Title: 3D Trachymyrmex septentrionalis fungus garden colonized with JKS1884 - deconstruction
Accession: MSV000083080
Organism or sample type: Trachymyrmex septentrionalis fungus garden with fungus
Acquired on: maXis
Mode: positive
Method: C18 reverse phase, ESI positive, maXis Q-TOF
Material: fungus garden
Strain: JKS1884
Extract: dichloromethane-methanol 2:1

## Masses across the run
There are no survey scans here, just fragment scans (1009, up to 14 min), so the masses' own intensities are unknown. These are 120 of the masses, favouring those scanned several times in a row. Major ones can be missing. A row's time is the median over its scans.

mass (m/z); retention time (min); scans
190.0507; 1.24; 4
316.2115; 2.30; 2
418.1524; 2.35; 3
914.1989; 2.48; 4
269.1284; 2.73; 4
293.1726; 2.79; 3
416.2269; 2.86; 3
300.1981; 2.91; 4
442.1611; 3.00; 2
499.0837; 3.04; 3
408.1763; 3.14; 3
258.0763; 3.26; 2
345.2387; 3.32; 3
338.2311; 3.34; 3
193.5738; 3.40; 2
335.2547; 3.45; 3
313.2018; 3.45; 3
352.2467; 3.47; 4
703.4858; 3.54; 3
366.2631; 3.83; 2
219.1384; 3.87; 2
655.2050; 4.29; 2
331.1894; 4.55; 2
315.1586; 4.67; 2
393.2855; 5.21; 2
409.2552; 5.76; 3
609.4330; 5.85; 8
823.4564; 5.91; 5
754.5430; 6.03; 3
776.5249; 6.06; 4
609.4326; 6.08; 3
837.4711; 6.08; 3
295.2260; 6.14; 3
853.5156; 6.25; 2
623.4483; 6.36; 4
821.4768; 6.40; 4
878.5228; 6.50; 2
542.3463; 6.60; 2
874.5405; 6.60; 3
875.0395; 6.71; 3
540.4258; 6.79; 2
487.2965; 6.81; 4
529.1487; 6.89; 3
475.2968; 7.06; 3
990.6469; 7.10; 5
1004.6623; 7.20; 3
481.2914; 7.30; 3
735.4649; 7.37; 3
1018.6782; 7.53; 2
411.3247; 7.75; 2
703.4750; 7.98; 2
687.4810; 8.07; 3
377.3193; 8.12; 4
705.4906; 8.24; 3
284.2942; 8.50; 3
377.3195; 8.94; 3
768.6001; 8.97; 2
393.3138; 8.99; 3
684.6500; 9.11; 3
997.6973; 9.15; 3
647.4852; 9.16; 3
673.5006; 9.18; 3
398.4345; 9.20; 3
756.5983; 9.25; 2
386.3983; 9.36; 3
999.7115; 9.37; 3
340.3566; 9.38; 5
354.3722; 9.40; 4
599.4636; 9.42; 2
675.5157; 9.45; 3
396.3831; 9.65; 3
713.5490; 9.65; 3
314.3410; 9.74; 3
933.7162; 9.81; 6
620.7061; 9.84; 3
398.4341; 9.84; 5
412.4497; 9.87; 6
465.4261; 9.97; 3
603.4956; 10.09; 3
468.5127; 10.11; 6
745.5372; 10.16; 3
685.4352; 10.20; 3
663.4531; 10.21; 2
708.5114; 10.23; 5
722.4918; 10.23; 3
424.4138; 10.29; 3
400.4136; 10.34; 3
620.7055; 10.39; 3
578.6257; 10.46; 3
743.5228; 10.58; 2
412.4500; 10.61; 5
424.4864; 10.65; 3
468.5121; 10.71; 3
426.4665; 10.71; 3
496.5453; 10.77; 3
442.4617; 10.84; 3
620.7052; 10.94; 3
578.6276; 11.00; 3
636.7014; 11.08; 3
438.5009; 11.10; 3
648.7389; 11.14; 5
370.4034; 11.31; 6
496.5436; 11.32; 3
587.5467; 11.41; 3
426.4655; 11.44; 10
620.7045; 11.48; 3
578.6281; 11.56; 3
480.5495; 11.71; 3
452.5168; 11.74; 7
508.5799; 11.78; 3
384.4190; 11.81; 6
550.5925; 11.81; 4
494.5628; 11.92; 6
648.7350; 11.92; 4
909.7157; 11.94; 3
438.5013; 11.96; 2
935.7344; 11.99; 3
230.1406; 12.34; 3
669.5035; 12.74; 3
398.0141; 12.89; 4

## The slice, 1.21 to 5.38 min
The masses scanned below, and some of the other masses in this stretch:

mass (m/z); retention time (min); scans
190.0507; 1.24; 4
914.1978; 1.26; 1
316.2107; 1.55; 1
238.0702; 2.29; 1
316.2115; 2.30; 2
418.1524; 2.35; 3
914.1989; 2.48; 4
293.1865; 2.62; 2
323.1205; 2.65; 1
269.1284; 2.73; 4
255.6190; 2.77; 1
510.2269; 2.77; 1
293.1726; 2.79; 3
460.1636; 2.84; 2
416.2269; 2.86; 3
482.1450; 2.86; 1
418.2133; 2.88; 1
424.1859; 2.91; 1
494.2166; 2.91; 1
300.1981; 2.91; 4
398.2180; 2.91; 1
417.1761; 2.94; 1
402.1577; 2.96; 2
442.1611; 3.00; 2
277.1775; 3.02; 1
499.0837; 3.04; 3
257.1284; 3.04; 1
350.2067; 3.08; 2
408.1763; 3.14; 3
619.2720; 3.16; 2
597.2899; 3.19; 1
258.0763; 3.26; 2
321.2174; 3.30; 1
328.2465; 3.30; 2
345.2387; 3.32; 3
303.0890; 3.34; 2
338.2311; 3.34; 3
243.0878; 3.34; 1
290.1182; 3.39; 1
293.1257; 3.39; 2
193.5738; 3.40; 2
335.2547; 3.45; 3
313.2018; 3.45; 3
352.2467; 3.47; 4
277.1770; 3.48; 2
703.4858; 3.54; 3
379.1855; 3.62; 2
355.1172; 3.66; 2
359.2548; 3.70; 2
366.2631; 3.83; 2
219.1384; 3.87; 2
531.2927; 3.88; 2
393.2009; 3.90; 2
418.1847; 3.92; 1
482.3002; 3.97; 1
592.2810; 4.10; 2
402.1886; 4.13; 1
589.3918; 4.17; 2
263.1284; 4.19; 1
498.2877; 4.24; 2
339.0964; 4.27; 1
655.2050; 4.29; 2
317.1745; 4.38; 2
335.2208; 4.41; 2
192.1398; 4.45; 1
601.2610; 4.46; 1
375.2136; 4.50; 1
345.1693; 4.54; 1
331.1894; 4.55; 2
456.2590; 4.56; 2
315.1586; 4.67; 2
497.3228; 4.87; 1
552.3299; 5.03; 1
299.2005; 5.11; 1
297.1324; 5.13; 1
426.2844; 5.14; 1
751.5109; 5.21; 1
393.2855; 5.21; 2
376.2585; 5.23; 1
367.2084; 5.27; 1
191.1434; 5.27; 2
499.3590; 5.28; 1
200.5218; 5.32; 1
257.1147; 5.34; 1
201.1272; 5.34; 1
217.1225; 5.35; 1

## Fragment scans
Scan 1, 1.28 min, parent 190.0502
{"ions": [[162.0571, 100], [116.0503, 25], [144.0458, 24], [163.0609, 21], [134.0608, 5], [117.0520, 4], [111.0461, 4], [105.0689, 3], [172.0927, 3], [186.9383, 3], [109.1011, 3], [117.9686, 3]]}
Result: Precursor loses CO to 162.0571, CH2O2 to 144.0458, C2H2O3 to 116.0503. Small ions: 116.0503 C8H6N+.

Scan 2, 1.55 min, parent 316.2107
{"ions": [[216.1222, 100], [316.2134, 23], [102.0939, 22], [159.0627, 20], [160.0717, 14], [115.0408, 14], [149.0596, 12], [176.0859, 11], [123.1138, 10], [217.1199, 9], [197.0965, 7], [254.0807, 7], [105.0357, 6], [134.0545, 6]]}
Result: Ion formula probably C16H30NO5+.

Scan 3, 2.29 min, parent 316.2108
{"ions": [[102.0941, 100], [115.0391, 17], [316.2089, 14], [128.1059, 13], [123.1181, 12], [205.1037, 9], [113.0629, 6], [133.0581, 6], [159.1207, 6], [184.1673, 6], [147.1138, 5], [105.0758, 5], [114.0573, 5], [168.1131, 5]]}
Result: Ion formula probably C16H30NO5+. A better scan would help confirm this. Some main peaks are unassigned, so the spectrum may be mixed.

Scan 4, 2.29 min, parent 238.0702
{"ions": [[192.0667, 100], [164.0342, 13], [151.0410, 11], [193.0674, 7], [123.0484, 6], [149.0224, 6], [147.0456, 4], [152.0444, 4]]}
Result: Ion C11H12NO5+, likely [M+H]+ of C11H11NO5; structure open. A better scan would help confirm this.
Peak assignments: 147.0456 C9H7O2+ (loss of C2H5NO3); 164.0342 C8H6NO3+ (loss of C3H6O2); 192.0667 C10H10NO3+ (loss of CH2O2)

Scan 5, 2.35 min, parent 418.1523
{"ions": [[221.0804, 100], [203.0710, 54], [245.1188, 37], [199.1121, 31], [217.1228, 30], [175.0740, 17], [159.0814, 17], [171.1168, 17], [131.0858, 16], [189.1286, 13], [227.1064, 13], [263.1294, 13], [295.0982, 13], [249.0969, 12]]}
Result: Ranked ion formulas (unconfirmed): C21H25ClN3O4+, score 0.10. Small ions: 171.1168 C13H15+, 131.0858 C10H11+.

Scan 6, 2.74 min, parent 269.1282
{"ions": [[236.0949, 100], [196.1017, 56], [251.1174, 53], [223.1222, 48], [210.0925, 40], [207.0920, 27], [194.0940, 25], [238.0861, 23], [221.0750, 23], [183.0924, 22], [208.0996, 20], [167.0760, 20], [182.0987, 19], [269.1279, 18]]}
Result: Ion formula probably C16H17N2O2+. A better scan would help confirm this.

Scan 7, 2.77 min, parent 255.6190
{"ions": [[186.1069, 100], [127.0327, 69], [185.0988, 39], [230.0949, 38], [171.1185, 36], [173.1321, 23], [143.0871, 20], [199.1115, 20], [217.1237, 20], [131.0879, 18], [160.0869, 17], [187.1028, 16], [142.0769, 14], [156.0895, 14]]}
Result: Unknown.

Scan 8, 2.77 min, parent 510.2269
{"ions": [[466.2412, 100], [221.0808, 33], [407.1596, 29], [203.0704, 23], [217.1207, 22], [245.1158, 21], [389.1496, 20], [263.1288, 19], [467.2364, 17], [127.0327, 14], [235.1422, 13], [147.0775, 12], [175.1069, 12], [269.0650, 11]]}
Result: Precursor loses CO2 to 466.2412.

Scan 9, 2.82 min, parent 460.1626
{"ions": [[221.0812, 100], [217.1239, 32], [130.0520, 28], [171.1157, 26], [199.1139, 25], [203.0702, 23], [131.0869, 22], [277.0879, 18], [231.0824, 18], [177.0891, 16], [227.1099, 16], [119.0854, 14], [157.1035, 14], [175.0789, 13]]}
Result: Ion formula probably C20H30NO9S+.
Peak assignments: 119.0854 C9H11+; 131.0869 C10H11+; 175.0789 C8H15O2S+; 203.0702 C12H11O3+; 217.1239 C14H17O2+; 221.0812 C12H13O4+; 227.1099 C12H19O2S+; 231.0824 C17H11O+; 277.0879 C18H13O3+

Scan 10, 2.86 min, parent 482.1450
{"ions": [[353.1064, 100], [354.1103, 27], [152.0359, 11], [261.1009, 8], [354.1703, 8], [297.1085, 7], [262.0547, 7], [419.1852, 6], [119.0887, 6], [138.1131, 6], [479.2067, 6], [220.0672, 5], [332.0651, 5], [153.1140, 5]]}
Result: Precursor loses C5H7NO3 to 353.1064. Small ions: 153.1140 C7H13N4+.

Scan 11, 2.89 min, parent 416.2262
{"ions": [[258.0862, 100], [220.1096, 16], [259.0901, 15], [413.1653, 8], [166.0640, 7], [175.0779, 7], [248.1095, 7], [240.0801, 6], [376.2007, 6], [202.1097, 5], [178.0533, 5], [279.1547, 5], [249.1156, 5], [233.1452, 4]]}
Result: Ion formula probably C20H34NO8+. A better scan would help confirm this. Some main peaks are unassigned, so the spectrum may be mixed.

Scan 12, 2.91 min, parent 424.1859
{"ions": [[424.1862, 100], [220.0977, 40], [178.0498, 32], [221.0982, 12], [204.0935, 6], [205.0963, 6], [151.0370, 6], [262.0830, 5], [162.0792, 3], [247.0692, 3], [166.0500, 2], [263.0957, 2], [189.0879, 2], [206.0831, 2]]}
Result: Ion C23H26N3O5+, likely [M+H]+ of C23H25N3O5; structure open.
Peak assignments: 166.0500 C8H8NO3+; 178.0498 C9H8NO3+; 189.0879 C7H13N2O4+; 204.0935 C16H12+•; 206.0831 C11H12NO3+; 220.0977 C12H14NO3+; 262.0830 C12H12N3O4+ (loss of C11H14O); 424.1862 precursor

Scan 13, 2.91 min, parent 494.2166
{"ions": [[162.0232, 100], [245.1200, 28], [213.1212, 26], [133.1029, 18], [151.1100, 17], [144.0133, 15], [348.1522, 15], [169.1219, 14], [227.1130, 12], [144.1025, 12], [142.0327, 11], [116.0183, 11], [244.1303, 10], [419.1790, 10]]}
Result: Ion C20H36N3O9S+, likely [M+H]+ of C20H35N3O9S; structure open.
Peak assignments: 142.0327 C6H8NOS+; 144.1025 C7H14NO2+; 162.0232 C5H8NO3S+; 227.1130 C8H19O7+; 244.1303 C10H18N3O4+; 348.1522 C18H24N2O3S+•
Candidates for C20H35N3O9S [M+H]+, with the chance of each: NC(CCC(=O)NC(CSC(CCCCCCCO)CC(=O)O)C(=O)NCC(=O)O)C(=O)O (in silico) 0.18; something else 0.82

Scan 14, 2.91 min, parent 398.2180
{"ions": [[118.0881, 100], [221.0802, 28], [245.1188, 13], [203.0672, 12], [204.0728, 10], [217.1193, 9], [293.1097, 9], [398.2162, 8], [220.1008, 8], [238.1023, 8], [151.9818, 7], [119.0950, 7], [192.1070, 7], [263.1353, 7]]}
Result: Ion formula probably C20H32NO7+. A better scan would help confirm this. Some main peaks are unassigned, so the spectrum may be mixed.

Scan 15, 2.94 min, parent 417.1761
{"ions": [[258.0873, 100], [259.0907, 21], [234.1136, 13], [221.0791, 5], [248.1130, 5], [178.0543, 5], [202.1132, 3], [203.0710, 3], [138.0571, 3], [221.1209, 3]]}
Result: Ion formula probably C20H25N4O6+.
Peak assignments: 234.1136 C13H16NO3+ (loss of C7H9N3O3); 248.1130 C10H18NO6+ (loss of C10H7N3); 258.0873 C13H12N3O3+ (loss of C7H13NO3)

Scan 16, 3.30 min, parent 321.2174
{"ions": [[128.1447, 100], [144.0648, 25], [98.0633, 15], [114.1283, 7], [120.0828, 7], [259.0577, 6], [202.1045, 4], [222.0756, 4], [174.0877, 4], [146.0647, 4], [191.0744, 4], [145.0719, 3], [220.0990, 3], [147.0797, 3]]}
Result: The ion is C18H29N2O3+.
Peak assignments: 114.1283 C7H16N+; 128.1447 C8H18N+ (loss of C10H11NO3)

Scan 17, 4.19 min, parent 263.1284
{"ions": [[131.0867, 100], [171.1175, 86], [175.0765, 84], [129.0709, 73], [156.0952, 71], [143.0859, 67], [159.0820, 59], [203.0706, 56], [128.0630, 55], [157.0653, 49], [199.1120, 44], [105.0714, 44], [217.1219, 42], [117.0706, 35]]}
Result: The ion is C15H19O4+.
Peak assignments: 117.0706 C9H9+ (loss of C6H10O4); 128.0630 C10H8+•; 129.0709 C10H9+ (loss of C5H10O4); 131.0867 C10H11+ (loss of C5H8O4); 143.0859 C11H11+ (loss of C4H8O4); 157.0653 C11H9O+ (loss of C4H10O3); 159.0820 C11H11O+ (loss of C4H8O3); 171.1175 C13H15+ (loss of C2H4O4); 175.0765 C11H11O2+ (loss of C4H8O2); 199.1120 C14H15O+ (loss of CH2O2 + H2O); 203.0706 C12H11O3+ (loss of C3H8O)

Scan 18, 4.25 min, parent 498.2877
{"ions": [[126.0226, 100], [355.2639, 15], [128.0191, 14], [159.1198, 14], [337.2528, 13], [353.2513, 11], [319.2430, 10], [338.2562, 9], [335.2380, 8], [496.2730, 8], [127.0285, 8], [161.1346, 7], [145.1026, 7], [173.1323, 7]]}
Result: The ion is C26H44NO6S+.
Peak assignments: 126.0226 C2H8NO3S+; 128.0191 CH6NO6+; 145.1026 C11H13+; 319.2430 C24H31+; 335.2380 C24H31O+; 337.2528 C24H33O+; 338.2562 C16H36NO6+ (loss of C10H8S); 353.2513 C21H37O2S+ (loss of C5H7NO4); 355.2639 C24H35O2+

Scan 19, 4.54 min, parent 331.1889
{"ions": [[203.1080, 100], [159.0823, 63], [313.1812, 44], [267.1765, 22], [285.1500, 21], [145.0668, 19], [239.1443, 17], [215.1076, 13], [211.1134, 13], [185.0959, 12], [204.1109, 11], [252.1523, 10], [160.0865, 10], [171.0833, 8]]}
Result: [M+H]+ of C20H26O4; probably 15-Hydroxy-7-oxodehydroabietic acid, CC(C)(O)c1ccc2c(c1)C(=O)CC1C(C)(C(=O)O)CCCC21C or a near isomer.
Peak assignments: 185.0959 C13H13O+ (loss of C7H14O3); 203.1080 C13H15O2+ (loss of C7H12O2); 211.1134 C15H15O+ (loss of C5H12O3); 215.1076 C14H15O2+ (loss of C6H12O2); 239.1443 C17H19O+ (loss of C3H8O3); 252.1523 C18H20O+•; 267.1765 C19H23O+ (loss of CH2O2 + H2O); 285.1500 C18H21O3+ (loss of C2H6O); 313.1812 C20H25O3+ (loss of H2O)
Candidates for C20H26O4 [M+H]+, with the chance of each: 15-Hydroxy-7-oxodehydroabietic acid, CC(C)(O)c1ccc2c(c1)C(=O)CC1C(C)(C(=O)O)CCCC21C 0.47; CC(CO)c1ccc2c(c1)C(=O)CC1C(C)(C(=O)O)CCCC21C (in silico) 0.03; something else 0.50

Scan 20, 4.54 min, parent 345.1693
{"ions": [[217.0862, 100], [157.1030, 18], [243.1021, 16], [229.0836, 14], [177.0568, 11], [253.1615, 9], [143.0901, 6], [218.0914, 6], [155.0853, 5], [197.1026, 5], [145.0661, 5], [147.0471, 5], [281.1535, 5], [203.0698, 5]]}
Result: The ion is C20H25O5+. A better scan would help confirm this.
Peak assignments: 145.0661 C10H9O+; 155.0853 C12H11+ (loss of C8H14O5); 217.0862 C13H13O3+ (loss of C7H12O2); 243.1021 C15H15O3+ (loss of C5H10O2); 281.1535 C19H21O2+ (loss of CH2O2 + H2O)

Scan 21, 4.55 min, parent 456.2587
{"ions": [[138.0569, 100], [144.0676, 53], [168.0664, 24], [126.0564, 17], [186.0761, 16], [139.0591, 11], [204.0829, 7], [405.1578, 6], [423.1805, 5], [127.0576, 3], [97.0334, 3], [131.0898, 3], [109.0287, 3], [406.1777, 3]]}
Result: The ion is C23H38NO8+. A better scan would help confirm this. Some main peaks are unassigned, so the spectrum may be mixed.

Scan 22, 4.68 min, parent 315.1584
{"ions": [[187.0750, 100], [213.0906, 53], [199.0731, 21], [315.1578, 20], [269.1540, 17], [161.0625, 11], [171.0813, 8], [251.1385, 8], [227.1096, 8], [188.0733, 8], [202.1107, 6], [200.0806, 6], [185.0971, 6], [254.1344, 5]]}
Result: Ion C19H23O4+, likely [M+H]+ of C19H22O4; structure open.

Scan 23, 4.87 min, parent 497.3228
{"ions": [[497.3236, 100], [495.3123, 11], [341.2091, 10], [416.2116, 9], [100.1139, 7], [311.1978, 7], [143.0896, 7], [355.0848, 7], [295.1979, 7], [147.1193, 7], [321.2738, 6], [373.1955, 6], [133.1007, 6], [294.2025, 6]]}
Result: Ion formula probably C29H46NaO5+.

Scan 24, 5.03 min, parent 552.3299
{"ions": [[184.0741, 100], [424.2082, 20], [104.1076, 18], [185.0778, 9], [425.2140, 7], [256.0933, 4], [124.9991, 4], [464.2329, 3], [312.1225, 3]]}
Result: Tentatively the lipid LPC 18:2;O2 (C26H50NO9P, [M+H]+).
Peak assignments: 104.1076 C5H14NO+; 184.0741 C5H15NO4P+

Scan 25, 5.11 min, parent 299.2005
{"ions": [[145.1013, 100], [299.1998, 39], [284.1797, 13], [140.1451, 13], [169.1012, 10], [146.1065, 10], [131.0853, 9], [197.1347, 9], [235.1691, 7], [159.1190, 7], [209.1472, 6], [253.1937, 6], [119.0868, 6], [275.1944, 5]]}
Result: Ion C20H27O2+, likely [M+H]+ of C20H26O2; structure open.
Peak assignments: 119.0868 C9H11+ (loss of C11H16O2); 131.0853 C10H11+ (loss of C10H16O2); 145.1013 C11H13+ (loss of C9H14O2); 169.1012 C13H13+ (loss of C7H14O2); 235.1691 C15H23O2+ (loss of C5H4); 284.1797 C19H24O2+•; 299.1998 precursor

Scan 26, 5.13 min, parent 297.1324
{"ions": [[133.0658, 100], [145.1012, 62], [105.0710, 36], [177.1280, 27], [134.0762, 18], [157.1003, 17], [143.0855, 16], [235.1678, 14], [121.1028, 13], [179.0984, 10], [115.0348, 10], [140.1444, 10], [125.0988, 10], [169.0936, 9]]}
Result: Ion formula probably C15H21O6+.
Peak assignments: 105.0710 C8H9+ (loss of C7H12O6); 133.0658 C9H9O+ (loss of C6H12O5); 143.0855 C11H11+ (loss of C4H10O6); 145.1012 C11H13+ (loss of C4H8O6); 177.1280 C12H17O+ (loss of C3H4O5)
Candidates for C15H20O6 [M+H]+, with the chance of each: Cyclocalopin A, CC1=CCC2(C(O)C1=O)C1C(C)COC(=O)C1OC2(C)O 0.14; something else 0.86

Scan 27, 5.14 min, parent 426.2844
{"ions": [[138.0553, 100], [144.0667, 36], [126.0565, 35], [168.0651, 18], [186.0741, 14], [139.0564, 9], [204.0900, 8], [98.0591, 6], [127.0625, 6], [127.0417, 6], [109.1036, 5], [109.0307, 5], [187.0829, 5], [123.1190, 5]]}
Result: Ion C23H40NO6+, likely [M+H]+ of C23H39NO6; structure open. A better scan would help confirm this.
Peak assignments: 126.0565 C6H8NO2+; 138.0553 C7H8NO2+; 144.0667 C6H10NO3+

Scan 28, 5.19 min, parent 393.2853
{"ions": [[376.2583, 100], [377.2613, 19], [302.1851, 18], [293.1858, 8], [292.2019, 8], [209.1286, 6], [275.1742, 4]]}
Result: The ion is C21H37N4O3+. Another ion of the same compound would help confirm this.

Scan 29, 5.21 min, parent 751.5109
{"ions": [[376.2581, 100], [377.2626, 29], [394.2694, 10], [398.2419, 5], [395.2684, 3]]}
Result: Ion formula probably C42H67N6O6+. Another ion of the same compound would help confirm this.
Peak assignments: 376.2581 C16H34N5O5+; 394.2694 C16H36N5O6+; 398.2419 C18H32N5O5+

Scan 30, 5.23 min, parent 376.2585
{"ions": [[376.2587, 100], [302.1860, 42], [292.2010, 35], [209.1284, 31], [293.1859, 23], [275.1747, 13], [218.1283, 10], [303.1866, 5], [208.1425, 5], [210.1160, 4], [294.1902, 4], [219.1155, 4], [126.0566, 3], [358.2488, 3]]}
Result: Ion formula probably C21H34N3O3+. A better scan would help confirm this.
Peak assignments: 209.1284 C11H17N2O2+ (loss of C10H17NO); 293.1859 C16H25N2O3+ (loss of C5H9N); 302.1860 C17H24N3O2+ (loss of C4H10O); 358.2488 C21H32N3O2+ (loss of H2O); 376.2587 precursor
Candidates for C21H33N3O3 [M+H]+, with the chance of each: CC(C)(C)C(=O)Nc1cc(NC(=O)C(C)(C)C)cc(NC(=O)C(C)(C)C)c1 0.24; something else 0.76

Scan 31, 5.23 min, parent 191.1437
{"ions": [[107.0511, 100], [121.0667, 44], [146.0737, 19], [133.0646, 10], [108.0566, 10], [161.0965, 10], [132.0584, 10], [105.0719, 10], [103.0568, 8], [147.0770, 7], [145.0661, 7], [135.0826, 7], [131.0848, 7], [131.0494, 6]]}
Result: The ion is C13H19O+. A better scan would help confirm this. Some main peaks are unassigned, so the spectrum may be mixed.

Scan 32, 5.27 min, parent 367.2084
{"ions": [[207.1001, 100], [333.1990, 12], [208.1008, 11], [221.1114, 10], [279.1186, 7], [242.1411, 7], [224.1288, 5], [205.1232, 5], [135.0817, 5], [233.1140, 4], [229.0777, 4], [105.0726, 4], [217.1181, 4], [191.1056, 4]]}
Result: Tentatively the lipid FA 18:2;O4 (C18H32O6, [M+Na]+). A better scan would help confirm this.
Peak assignments: 135.0817 C9H11O+; 207.1001 C10H16NaO3+ (loss of C8H16O3)

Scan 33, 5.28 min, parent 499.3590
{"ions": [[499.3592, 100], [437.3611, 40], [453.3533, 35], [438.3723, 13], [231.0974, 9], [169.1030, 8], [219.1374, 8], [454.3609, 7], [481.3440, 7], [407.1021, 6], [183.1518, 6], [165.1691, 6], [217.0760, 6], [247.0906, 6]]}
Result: No confident match or formula.

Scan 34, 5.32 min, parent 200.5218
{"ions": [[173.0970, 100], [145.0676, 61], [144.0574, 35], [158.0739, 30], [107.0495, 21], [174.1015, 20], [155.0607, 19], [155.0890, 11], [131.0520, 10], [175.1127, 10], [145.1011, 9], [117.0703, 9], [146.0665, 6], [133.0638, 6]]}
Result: Not annotated.

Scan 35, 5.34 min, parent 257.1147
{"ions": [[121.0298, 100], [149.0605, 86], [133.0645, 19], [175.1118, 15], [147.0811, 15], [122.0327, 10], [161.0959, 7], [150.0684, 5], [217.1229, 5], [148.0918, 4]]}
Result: Ranked ion formulas (unconfirmed): C14H18NaO3+, score 0.08.

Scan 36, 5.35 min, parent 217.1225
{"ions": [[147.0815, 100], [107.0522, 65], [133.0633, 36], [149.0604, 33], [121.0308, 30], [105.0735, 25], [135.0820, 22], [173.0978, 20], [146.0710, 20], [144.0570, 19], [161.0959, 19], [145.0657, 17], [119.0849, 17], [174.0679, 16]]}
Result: Ion formula probably C14H17O2+. A better scan would help confirm this.
Peak assignments: 135.0820 C9H11O+ (loss of C5H6O); 144.0570 C10H8O+•; 145.0657 C10H9O+ (loss of C4H8O); 147.0815 C10H11O+ (loss of C4H6O); 149.0604 C9H9O2+ (loss of C5H8); 161.0959 C11H13O+ (loss of C3H4O); 173.0978 C12H13O+ (loss of C2H4O); 174.0679 C11H10O2+•

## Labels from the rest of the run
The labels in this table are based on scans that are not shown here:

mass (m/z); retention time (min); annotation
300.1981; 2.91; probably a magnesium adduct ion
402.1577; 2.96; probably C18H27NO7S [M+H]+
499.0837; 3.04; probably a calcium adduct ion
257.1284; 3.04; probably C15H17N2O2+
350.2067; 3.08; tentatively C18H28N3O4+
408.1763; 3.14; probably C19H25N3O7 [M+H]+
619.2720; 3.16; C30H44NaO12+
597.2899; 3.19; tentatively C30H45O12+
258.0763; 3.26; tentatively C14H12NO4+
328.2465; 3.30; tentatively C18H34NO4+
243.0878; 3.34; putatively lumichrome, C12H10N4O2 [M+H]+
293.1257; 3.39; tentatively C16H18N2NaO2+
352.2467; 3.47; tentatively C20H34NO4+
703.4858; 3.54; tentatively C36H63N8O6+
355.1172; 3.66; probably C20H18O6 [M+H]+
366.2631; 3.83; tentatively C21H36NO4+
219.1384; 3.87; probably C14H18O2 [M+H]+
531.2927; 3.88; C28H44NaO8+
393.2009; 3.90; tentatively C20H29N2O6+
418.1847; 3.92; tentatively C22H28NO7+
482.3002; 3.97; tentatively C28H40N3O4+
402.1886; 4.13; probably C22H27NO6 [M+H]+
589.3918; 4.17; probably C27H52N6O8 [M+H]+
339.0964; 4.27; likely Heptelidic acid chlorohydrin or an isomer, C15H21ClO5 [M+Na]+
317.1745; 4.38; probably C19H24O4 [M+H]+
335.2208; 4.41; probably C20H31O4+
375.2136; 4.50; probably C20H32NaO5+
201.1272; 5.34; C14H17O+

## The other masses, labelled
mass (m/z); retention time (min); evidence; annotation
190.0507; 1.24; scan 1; unlabelled
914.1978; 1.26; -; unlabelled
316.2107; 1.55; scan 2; tentatively C16H30NO5+
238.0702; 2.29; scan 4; probably C11H11NO5 [M+H]+
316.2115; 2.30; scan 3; tentatively C16H30NO5+ (the spectrum may be mixed)
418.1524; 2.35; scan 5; unlabelled
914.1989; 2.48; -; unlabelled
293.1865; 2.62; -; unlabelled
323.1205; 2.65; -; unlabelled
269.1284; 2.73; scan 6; tentatively C16H17N2O2+
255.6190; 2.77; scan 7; unlabelled
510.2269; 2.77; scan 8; unlabelled
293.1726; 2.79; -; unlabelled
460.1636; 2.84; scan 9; tentatively C20H30NO9S+
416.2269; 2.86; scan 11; tentatively C20H34NO8+ (the spectrum may be mixed)
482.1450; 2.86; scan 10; unlabelled
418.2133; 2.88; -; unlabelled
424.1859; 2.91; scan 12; probably C23H25N3O5 [M+H]+
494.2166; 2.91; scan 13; probably C20H35N3O9S [M+H]+
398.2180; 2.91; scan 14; tentatively C20H32NO7+ (the spectrum may be mixed)
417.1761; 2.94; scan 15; tentatively C20H25N4O6+
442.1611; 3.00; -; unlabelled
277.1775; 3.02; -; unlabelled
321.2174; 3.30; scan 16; C18H29N2O3+
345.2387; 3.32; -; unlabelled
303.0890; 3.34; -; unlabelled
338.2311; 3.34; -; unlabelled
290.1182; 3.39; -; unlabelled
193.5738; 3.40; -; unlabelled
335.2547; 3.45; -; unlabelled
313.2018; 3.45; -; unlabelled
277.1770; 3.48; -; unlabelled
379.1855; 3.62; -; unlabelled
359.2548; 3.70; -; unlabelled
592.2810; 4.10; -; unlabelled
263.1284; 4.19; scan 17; C15H19O4+
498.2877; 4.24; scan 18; C26H44NO6S+
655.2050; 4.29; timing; probably [2M+Na]+ of the molecule that gives 339.0964 (likely Heptelidic acid chlorohydrin or an isomer)
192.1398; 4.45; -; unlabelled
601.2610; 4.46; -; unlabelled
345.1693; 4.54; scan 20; probably C20H25O5+
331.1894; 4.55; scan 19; likely 15-Hydroxy-7-oxodehydroabietic acid or an isomer, C20H26O4 [M+H]+
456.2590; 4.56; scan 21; probably C23H38NO8+ (the spectrum may be mixed)
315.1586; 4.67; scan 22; probably C19H22O4 [M+H]+
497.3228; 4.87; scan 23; tentatively C29H46NaO5+
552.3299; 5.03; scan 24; tentatively LPC 18:2;O2, C26H50NO9P [M+H]+
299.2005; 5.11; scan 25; probably C20H26O2 [M+H]+
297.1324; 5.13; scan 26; tentatively C15H21O6+
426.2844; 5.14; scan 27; probably C23H39NO6 [M+H]+
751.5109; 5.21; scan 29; tentatively C42H67N6O6+
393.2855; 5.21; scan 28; probably C21H37N4O3+
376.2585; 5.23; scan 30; tentatively C21H34N3O3+
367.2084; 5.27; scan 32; tentatively FA 18:2;O4, C18H32O6 [M+Na]+
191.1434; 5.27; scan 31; probably C13H19O+ (the spectrum may be mixed)
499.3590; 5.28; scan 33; unlabelled
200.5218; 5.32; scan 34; unlabelled
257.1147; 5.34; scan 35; unlabelled
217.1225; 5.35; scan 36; tentatively C14H17O2+

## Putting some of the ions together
- At 4.27 min, 2 masses probably come from one molecule, likely Heptelidic acid chlorohydrin or an isomer (C15H21ClO5): 339.0964 [M+Na]+ and 655.2050 [2M+Na]+.